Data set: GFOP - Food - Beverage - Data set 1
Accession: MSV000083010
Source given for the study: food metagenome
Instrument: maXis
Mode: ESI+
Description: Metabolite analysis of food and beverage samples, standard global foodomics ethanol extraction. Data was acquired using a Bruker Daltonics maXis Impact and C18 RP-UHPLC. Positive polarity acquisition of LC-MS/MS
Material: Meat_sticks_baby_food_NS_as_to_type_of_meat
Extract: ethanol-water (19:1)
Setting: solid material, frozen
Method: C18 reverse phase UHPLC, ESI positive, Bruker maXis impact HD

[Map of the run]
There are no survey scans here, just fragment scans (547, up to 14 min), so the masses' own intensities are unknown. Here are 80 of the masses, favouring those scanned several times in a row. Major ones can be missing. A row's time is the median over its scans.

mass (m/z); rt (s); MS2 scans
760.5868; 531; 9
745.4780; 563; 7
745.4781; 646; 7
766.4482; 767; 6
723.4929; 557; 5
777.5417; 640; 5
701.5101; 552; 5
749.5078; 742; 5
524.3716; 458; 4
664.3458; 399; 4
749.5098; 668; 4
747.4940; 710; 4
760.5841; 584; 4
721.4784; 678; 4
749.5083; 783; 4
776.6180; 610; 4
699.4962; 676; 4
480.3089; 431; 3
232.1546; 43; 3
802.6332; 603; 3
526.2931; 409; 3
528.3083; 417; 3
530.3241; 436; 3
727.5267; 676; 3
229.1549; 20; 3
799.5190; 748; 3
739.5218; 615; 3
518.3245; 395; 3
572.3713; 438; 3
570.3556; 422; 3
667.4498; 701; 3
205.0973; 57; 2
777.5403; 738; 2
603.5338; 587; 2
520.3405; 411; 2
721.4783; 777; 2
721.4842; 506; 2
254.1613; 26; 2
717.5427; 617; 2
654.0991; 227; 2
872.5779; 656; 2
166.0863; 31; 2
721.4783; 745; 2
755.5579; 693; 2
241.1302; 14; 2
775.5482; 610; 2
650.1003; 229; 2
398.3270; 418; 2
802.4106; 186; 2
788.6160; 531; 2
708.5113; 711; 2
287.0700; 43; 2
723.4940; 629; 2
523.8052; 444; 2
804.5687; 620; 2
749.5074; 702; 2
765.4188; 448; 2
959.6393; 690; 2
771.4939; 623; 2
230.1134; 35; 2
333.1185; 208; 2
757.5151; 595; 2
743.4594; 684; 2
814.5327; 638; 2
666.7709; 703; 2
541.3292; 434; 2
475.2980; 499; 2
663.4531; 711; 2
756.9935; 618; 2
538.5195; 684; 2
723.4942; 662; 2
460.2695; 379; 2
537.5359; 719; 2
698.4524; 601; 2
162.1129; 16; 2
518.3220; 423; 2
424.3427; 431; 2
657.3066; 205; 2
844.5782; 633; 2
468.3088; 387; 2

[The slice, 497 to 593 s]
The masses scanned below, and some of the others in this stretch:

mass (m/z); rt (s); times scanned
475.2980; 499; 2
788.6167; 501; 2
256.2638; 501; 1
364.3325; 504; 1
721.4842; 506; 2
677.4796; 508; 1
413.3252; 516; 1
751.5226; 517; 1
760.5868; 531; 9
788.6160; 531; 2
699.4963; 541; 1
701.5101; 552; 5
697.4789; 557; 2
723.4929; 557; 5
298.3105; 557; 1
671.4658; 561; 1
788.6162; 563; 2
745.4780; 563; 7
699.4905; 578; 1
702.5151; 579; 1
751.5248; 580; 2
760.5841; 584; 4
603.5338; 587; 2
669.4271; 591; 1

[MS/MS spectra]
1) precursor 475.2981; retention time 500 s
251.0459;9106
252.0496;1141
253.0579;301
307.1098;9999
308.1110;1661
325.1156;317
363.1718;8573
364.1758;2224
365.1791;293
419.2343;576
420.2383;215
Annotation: Likely formula C28H43O4P ([M+H]+, ion C28H44O4P+). Estimated probability 0.90. Class: Organic phosphoric acids and derivatives.
Peak assignments: m/z 419.2343 C24H36O4P+ (loss of C4H8); m/z 363.1718 C20H28O4P+ (loss of C8H16); m/z 307.1098 C16H20O4P+ (loss of C12H24); m/z 251.0459 C12H12O4P+

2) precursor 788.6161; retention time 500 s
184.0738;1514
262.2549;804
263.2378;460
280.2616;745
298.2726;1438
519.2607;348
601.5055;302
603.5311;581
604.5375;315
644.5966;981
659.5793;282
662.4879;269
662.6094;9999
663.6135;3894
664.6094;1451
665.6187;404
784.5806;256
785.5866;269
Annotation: A weak lead: PC 36:1, C44H86NO8P, [M+H]+. Estimated probability 0.53.
Peak assignments: m/z 662.6094 C42H80NO4+ (loss of C2H7O4P); m/z 644.5966 C42H78NO3+; m/z 298.2726 C18H36NO2+; m/z 263.2378 C18H31O+; m/z 184.0738 C5H15NO4P+

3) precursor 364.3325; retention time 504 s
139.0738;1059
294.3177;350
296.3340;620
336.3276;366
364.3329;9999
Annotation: Tentative composition C22H42N3O+.

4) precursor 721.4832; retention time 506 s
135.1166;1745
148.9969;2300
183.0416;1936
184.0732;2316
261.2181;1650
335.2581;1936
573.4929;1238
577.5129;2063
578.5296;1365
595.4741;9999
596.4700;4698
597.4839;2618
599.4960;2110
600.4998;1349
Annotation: Likely formula C41H69O8P ([M+H]+, ion C41H70O8P+). Estimated probability 0.82.
Peak assignments: m/z 595.4741 C39H63O4+ (loss of C2H7O4P); m/z 335.2581 C21H35O3+; m/z 183.0416 C5H12O5P+; m/z 135.1166 C10H15+
Chance of each structure for C41H69O8P [M+H]+: CCC=CCC=CCC=CCCCCCCCC(=O)OCC(COP(=O)(O)OCC)OC(=O)CCCCCCCC=CCC=CCC=CCC (17%); other (83%)

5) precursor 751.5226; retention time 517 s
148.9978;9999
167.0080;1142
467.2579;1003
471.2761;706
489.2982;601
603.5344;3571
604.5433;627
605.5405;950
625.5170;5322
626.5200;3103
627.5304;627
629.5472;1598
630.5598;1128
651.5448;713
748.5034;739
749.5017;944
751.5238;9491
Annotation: Likely formula C41H77O8P ([M+Na]+, ion C41H77NaO8P+). Estimated probability 0.95.
Peak assignments: m/z 751.5238 C41H77NaO8P+ precursor; m/z 629.5472 C39H74NaO4+ (loss of C2H3O4P); m/z 627.5304 C39H72NaO4+ (loss of C2H5O4P); m/z 489.2982 C25H46O7P+; m/z 167.0080 C2H9NaO5P+; m/z 148.9978 C2H7NaO4P+

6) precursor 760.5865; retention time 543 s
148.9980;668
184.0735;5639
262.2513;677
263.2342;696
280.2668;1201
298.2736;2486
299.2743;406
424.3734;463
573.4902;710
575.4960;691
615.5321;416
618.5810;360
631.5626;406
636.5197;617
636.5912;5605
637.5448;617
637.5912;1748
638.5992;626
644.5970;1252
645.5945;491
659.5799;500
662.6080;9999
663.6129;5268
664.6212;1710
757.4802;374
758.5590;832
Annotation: PC 34:1, C42H82NO8P, [M+H]+; phosphatidylcholine by its class-specific fragments.
Peak assignments: m/z 664.6212 C42H82NO4+ (loss of HO4P); m/z 662.6080 C42H80NO4+ (loss of H3PO4); m/z 645.5945 C39H82O4P+ (loss of C3HNO4); m/z 636.5912 C40H78NO4+ (loss of C2H5O4P); m/z 615.5321 C40H71O4+; m/z 298.2736 C18H36NO2+; m/z 184.0735 C5H15NO4P+

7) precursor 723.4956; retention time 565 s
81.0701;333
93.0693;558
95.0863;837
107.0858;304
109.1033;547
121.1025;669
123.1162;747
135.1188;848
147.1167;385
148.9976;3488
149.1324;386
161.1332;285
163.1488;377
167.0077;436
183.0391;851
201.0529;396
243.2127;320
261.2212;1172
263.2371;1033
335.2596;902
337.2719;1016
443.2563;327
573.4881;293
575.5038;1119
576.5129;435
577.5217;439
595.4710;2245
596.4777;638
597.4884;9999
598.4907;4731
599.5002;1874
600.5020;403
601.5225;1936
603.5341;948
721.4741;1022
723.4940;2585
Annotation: Likely formula C41H71O8P ([M+H]+, ion C41H72O8P+). Estimated probability 0.96.
Peak assignments: m/z 723.4940 C41H72O8P+ precursor; m/z 603.5341 C39H71O4+ (loss of C2HO4P); m/z 599.5002 C39H67O4+ (loss of C2H5O4P); m/z 597.4884 C39H65O4+ (loss of C2H7O4P); m/z 575.5038 C37H67O4+ (loss of C4H5O4P); m/z 337.2719 C21H37O3+; m/z 263.2371 C18H31O+; m/z 261.2212 C18H29O+; m/z 123.1162 C9H15+; m/z 95.0863 C7H11+; m/z 93.0693 C7H9+

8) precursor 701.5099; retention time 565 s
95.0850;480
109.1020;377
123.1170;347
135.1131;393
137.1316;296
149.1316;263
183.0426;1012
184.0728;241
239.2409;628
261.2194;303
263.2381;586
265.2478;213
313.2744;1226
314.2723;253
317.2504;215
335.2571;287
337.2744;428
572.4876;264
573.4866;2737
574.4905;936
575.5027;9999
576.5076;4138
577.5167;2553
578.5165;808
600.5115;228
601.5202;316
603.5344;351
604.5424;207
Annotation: Tentatively 1-palmitoyl-2-linoleoyl-glycero-3-phosphoethanol, CCCCCC=CCC=CCCCCCCCC(=O)OC(COC(=O)CCCCCCCCCCCCCCC)COP(=O)(O)OCC or a related isomer (C39H73O8P, [M+H]+). Estimated probability 0.55.
Peak assignments: m/z 577.5167 C37H69O4+ (loss of C2H5O4P); m/z 575.5027 C37H67O4+ (loss of C2H7O4P); m/z 573.4866 C37H65O4+; m/z 337.2744 C21H37O3+; m/z 313.2744 C19H37O3+; m/z 95.0850 C7H11+

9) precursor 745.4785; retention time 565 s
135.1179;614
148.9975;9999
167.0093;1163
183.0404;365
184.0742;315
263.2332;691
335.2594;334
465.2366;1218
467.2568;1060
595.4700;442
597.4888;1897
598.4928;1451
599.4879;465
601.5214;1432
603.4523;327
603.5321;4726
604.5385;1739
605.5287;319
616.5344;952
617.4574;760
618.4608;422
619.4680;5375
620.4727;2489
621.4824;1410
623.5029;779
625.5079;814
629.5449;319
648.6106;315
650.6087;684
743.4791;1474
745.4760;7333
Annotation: Likely formula C41H71O8P ([M+Na]+, ion C41H71NaO8P+). Estimated probability 0.90.
Peak assignments: m/z 745.4760 C41H71NaO8P+ precursor; m/z 623.5029 C39H68NaO4+ (loss of C2H3O4P); m/z 621.4824 C39H66NaO4+ (loss of C2H5O4P); m/z 603.5321 C39H71O4+ (loss of C2NaO4P); m/z 601.5214 C39H69O4+ (loss of C2H2NaO4P); m/z 597.4888 C39H65O4+ (loss of C2H6NaO4P); m/z 467.2568 C25H40O6P+; m/z 465.2366 C23H39NaO6P+; m/z 263.2332 C16H32NaO+; m/z 148.9975 C2H7NaO4P+

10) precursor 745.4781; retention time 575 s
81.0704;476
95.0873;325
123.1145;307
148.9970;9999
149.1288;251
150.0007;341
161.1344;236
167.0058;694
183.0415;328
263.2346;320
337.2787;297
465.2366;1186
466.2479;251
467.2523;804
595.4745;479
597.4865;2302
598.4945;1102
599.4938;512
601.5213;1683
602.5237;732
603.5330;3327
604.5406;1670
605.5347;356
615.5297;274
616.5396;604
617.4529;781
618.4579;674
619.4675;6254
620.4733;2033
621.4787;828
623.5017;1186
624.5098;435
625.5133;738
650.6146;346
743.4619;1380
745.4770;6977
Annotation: Likely formula C41H71O8P ([M+Na]+, ion C41H71NaO8P+). Estimated probability 0.91.
Peak assignments: m/z 745.4770 C41H71NaO8P+ precursor; m/z 625.5133 C39H70NaO4+ (loss of C2HO4P); m/z 623.5017 C39H68NaO4+ (loss of C2H3O4P); m/z 603.5330 C39H71O4+ (loss of C2NaO4P); m/z 601.5213 C39H69O4+ (loss of C2H2NaO4P); m/z 467.2523 C23H41NaO6P+; m/z 465.2366 C23H39NaO6P+; m/z 148.9970 C2H7NaO4P+; m/z 81.0704 C6H9+

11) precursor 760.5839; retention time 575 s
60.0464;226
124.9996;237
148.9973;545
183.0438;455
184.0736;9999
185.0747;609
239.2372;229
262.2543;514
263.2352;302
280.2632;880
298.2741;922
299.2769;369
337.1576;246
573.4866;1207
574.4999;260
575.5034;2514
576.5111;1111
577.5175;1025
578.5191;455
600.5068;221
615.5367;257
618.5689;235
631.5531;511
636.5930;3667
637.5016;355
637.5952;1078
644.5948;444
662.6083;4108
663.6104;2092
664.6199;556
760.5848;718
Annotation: phosphatidylcholine; PC 34:1; C42H82NO8P; [M+H]+. Only the total of carbons and double bonds is known.
Peak assignments: m/z 760.5848 C42H83NO8P+ precursor; m/z 662.6083 C42H80NO4+ (loss of H3PO4); m/z 636.5930 C40H78NO4+ (loss of C2H5O4P); m/z 577.5175 C37H69O4+ (loss of C5H14NO4P); m/z 575.5034 C37H67O4+; m/z 298.2741 C18H36NO2+; m/z 280.2632 C18H34NO+; m/z 184.0736 C5H15NO4P+; m/z 183.0438 C12H7O2+

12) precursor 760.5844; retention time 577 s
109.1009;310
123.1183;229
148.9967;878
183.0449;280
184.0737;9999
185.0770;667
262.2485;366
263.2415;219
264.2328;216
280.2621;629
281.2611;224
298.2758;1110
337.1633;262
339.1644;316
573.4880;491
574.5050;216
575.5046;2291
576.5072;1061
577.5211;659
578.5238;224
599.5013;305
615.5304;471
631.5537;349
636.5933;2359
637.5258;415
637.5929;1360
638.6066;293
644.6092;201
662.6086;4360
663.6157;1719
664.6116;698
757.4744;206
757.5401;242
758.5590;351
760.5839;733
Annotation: Lipid: PC 34:1 (C42H82NO8P, [M+H]+). Sum composition; the individual chains are not resolved.
Peak assignments: m/z 760.5839 C42H83NO8P+ precursor; m/z 662.6086 C42H80NO4+ (loss of H3PO4); m/z 636.5933 C40H78NO4+ (loss of C2H5O4P); m/z 575.5046 C37H67O4+; m/z 280.2621 C18H34NO+; m/z 184.0737 C5H15NO4P+

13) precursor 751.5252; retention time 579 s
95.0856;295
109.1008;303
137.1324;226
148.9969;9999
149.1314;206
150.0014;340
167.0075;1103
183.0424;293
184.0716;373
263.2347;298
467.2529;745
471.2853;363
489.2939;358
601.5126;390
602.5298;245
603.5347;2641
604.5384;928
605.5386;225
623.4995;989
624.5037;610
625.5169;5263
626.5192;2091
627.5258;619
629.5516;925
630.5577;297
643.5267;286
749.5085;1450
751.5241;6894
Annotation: Likely formula C41H77O8P ([M+Na]+, ion C41H77NaO8P+). Estimated probability 0.96.
Peak assignments: m/z 751.5241 C41H77NaO8P+ precursor; m/z 603.5347 C39H71O4+ (loss of C2H6NaO4P); m/z 467.2529 C23H41NaO6P+; m/z 167.0075 C2H9NaO5P+; m/z 148.9969 C2H7NaO4P+

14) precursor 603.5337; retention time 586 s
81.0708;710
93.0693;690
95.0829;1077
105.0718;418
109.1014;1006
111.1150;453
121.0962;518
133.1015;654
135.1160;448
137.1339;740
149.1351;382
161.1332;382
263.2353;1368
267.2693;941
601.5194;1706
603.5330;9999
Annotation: Tentative composition C39H71O4+.

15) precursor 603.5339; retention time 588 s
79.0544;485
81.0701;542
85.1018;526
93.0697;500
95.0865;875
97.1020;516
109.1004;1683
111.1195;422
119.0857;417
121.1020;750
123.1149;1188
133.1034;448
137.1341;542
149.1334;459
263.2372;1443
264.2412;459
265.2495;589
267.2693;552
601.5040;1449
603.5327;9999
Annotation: By mass alone: 119.0857 C9H11+, 109.1004 C8H13+, 93.0697 C7H9+, 85.1018 C6H13+, 81.0701 C6H9+, 79.0544 C6H7+. No formula scored well. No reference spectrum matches.

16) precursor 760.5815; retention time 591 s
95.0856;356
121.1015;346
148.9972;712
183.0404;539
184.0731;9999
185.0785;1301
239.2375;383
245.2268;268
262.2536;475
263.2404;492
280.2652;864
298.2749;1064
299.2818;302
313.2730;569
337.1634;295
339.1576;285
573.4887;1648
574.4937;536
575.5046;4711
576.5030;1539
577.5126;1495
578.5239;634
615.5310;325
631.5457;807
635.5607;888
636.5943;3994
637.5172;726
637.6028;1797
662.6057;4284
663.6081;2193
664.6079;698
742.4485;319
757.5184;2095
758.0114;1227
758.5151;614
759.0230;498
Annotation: [M+H]+ of PC 34:1, C42H82NO8P (rule-based lipid annotation).
Peak assignments: m/z 662.6057 C42H80NO4+ (loss of H3PO4); m/z 637.5172 C35H74O7P+ (loss of C7H9NO); m/z 636.5943 C40H78NO4+ (loss of C2H5O4P); m/z 635.5607 C40H75O5+ (loss of C2H8NO3P); m/z 575.5046 C37H67O4+; m/z 313.2730 C19H37O3+; m/z 298.2749 C18H36NO2+; m/z 262.2536 C18H32N+; m/z 184.0731 C5H15NO4P+

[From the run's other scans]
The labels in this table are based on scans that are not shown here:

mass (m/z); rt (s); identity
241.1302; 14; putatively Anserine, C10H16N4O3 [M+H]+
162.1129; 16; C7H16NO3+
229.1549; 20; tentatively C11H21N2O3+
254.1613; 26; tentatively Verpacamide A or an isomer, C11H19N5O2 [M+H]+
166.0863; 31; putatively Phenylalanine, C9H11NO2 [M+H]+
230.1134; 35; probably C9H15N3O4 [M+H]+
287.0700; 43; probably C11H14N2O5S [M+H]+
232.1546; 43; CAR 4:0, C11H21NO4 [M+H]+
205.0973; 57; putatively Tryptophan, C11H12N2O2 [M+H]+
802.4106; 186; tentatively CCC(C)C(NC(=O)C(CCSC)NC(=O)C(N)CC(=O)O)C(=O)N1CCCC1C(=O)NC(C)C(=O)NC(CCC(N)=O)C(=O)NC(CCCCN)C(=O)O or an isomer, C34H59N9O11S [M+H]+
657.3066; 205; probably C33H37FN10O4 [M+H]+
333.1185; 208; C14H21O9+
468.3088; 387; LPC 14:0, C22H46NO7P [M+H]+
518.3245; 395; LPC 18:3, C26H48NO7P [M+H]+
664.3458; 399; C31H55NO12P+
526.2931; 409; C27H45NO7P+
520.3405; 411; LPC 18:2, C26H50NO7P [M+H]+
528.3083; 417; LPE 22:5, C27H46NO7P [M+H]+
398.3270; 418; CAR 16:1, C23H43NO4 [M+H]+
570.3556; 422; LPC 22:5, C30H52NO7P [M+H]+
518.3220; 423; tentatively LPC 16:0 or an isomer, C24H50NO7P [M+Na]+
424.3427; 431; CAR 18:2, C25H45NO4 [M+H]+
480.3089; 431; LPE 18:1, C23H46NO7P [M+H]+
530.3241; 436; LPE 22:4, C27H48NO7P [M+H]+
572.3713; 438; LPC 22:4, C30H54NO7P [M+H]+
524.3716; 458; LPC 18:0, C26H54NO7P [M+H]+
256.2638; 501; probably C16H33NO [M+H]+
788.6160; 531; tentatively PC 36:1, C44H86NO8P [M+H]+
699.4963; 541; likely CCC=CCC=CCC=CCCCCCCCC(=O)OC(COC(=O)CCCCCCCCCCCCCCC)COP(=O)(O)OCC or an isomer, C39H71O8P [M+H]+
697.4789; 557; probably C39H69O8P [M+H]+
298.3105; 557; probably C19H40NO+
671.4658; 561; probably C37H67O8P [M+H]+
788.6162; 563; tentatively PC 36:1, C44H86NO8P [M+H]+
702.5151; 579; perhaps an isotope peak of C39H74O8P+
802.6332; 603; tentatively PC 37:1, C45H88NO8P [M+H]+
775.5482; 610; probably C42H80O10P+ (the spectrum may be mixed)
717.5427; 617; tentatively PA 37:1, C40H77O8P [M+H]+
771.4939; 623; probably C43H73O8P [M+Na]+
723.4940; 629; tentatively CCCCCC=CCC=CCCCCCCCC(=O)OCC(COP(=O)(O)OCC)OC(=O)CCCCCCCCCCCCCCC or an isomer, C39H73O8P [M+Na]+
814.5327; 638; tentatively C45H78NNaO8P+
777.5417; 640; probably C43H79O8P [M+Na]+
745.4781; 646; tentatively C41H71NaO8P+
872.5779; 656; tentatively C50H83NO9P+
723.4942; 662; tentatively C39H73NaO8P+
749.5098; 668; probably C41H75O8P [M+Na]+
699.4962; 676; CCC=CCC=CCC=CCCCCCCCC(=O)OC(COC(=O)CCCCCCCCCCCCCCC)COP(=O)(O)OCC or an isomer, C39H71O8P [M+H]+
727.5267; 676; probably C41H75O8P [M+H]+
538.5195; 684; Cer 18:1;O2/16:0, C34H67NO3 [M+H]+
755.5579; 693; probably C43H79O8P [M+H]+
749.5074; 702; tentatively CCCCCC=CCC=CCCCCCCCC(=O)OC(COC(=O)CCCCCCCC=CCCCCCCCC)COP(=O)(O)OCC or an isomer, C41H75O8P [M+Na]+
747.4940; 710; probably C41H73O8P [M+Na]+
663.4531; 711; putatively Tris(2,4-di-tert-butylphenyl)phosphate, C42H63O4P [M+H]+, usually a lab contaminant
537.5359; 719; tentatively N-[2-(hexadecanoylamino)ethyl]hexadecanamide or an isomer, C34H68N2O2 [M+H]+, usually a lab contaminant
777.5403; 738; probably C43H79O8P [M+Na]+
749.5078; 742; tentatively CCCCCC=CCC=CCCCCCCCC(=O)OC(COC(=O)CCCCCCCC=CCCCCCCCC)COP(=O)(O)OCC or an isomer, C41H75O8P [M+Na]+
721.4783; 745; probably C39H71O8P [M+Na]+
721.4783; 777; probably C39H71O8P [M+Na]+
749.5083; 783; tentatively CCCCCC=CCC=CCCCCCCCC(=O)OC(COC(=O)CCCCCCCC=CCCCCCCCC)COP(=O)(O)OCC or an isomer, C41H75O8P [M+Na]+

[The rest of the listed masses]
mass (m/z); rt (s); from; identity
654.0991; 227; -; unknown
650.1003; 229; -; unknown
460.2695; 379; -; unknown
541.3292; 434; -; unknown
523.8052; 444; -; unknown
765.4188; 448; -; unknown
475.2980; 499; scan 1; probably C28H43O4P [M+H]+
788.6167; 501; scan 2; tentatively PC 36:1, C44H86NO8P [M+H]+
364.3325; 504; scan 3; tentatively C22H42N3O+
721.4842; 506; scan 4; probably C41H69O8P [M+H]+
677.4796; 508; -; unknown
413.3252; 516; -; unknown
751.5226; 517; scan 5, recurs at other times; probably C41H77O8P [M+Na]+ (perhaps background, or a peak's tail)
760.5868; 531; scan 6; PC 34:1, C42H82NO8P [M+H]+
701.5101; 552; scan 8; tentatively 1-palmitoyl-2-linoleoyl-glycero-3-phosphoethanol or an isomer, C39H73O8P [M+H]+
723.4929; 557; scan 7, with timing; probably C41H71O8P [M+H]+, though it may just be [M+Na]+ of the molecule that gives 701.5101 (C39H73O8P)
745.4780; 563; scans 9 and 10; probably C41H71O8P [M+Na]+
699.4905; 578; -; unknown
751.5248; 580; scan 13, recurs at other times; probably C41H77O8P [M+Na]+ (perhaps background, or a peak's tail)
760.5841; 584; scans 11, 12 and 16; PC 34:1, C42H82NO8P [M+H]+
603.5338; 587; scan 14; tentatively C39H71O4+
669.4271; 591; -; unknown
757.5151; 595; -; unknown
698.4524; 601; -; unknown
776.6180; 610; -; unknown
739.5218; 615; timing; probably [M+Na]+ of the molecule that gives 717.5427 (tentatively PA 37:1)
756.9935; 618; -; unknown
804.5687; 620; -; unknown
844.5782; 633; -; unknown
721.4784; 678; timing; probably [M+Na]+ of the molecule that gives 699.4962 (C39H71O8P)
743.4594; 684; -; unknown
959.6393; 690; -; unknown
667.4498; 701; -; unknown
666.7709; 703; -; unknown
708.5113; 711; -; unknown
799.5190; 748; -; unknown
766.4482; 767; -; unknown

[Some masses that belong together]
- At 617 s, 2 masses probably come from one molecule, tentatively PA 37:1 (C40H77O8P): 717.5427 [M+H]+ and 739.5218 [M+Na]+.
- At 676 s, 2 masses probably come from one molecule, CCC=CCC=CCC=CCCCCCCCC(=O)OC(COC(=O)CCCCCCCCCCCCCCC)COP(=O)(O)OCC or an isomer (C39H71O8P): 699.4962 [M+H]+ and 721.4784 [M+Na]+.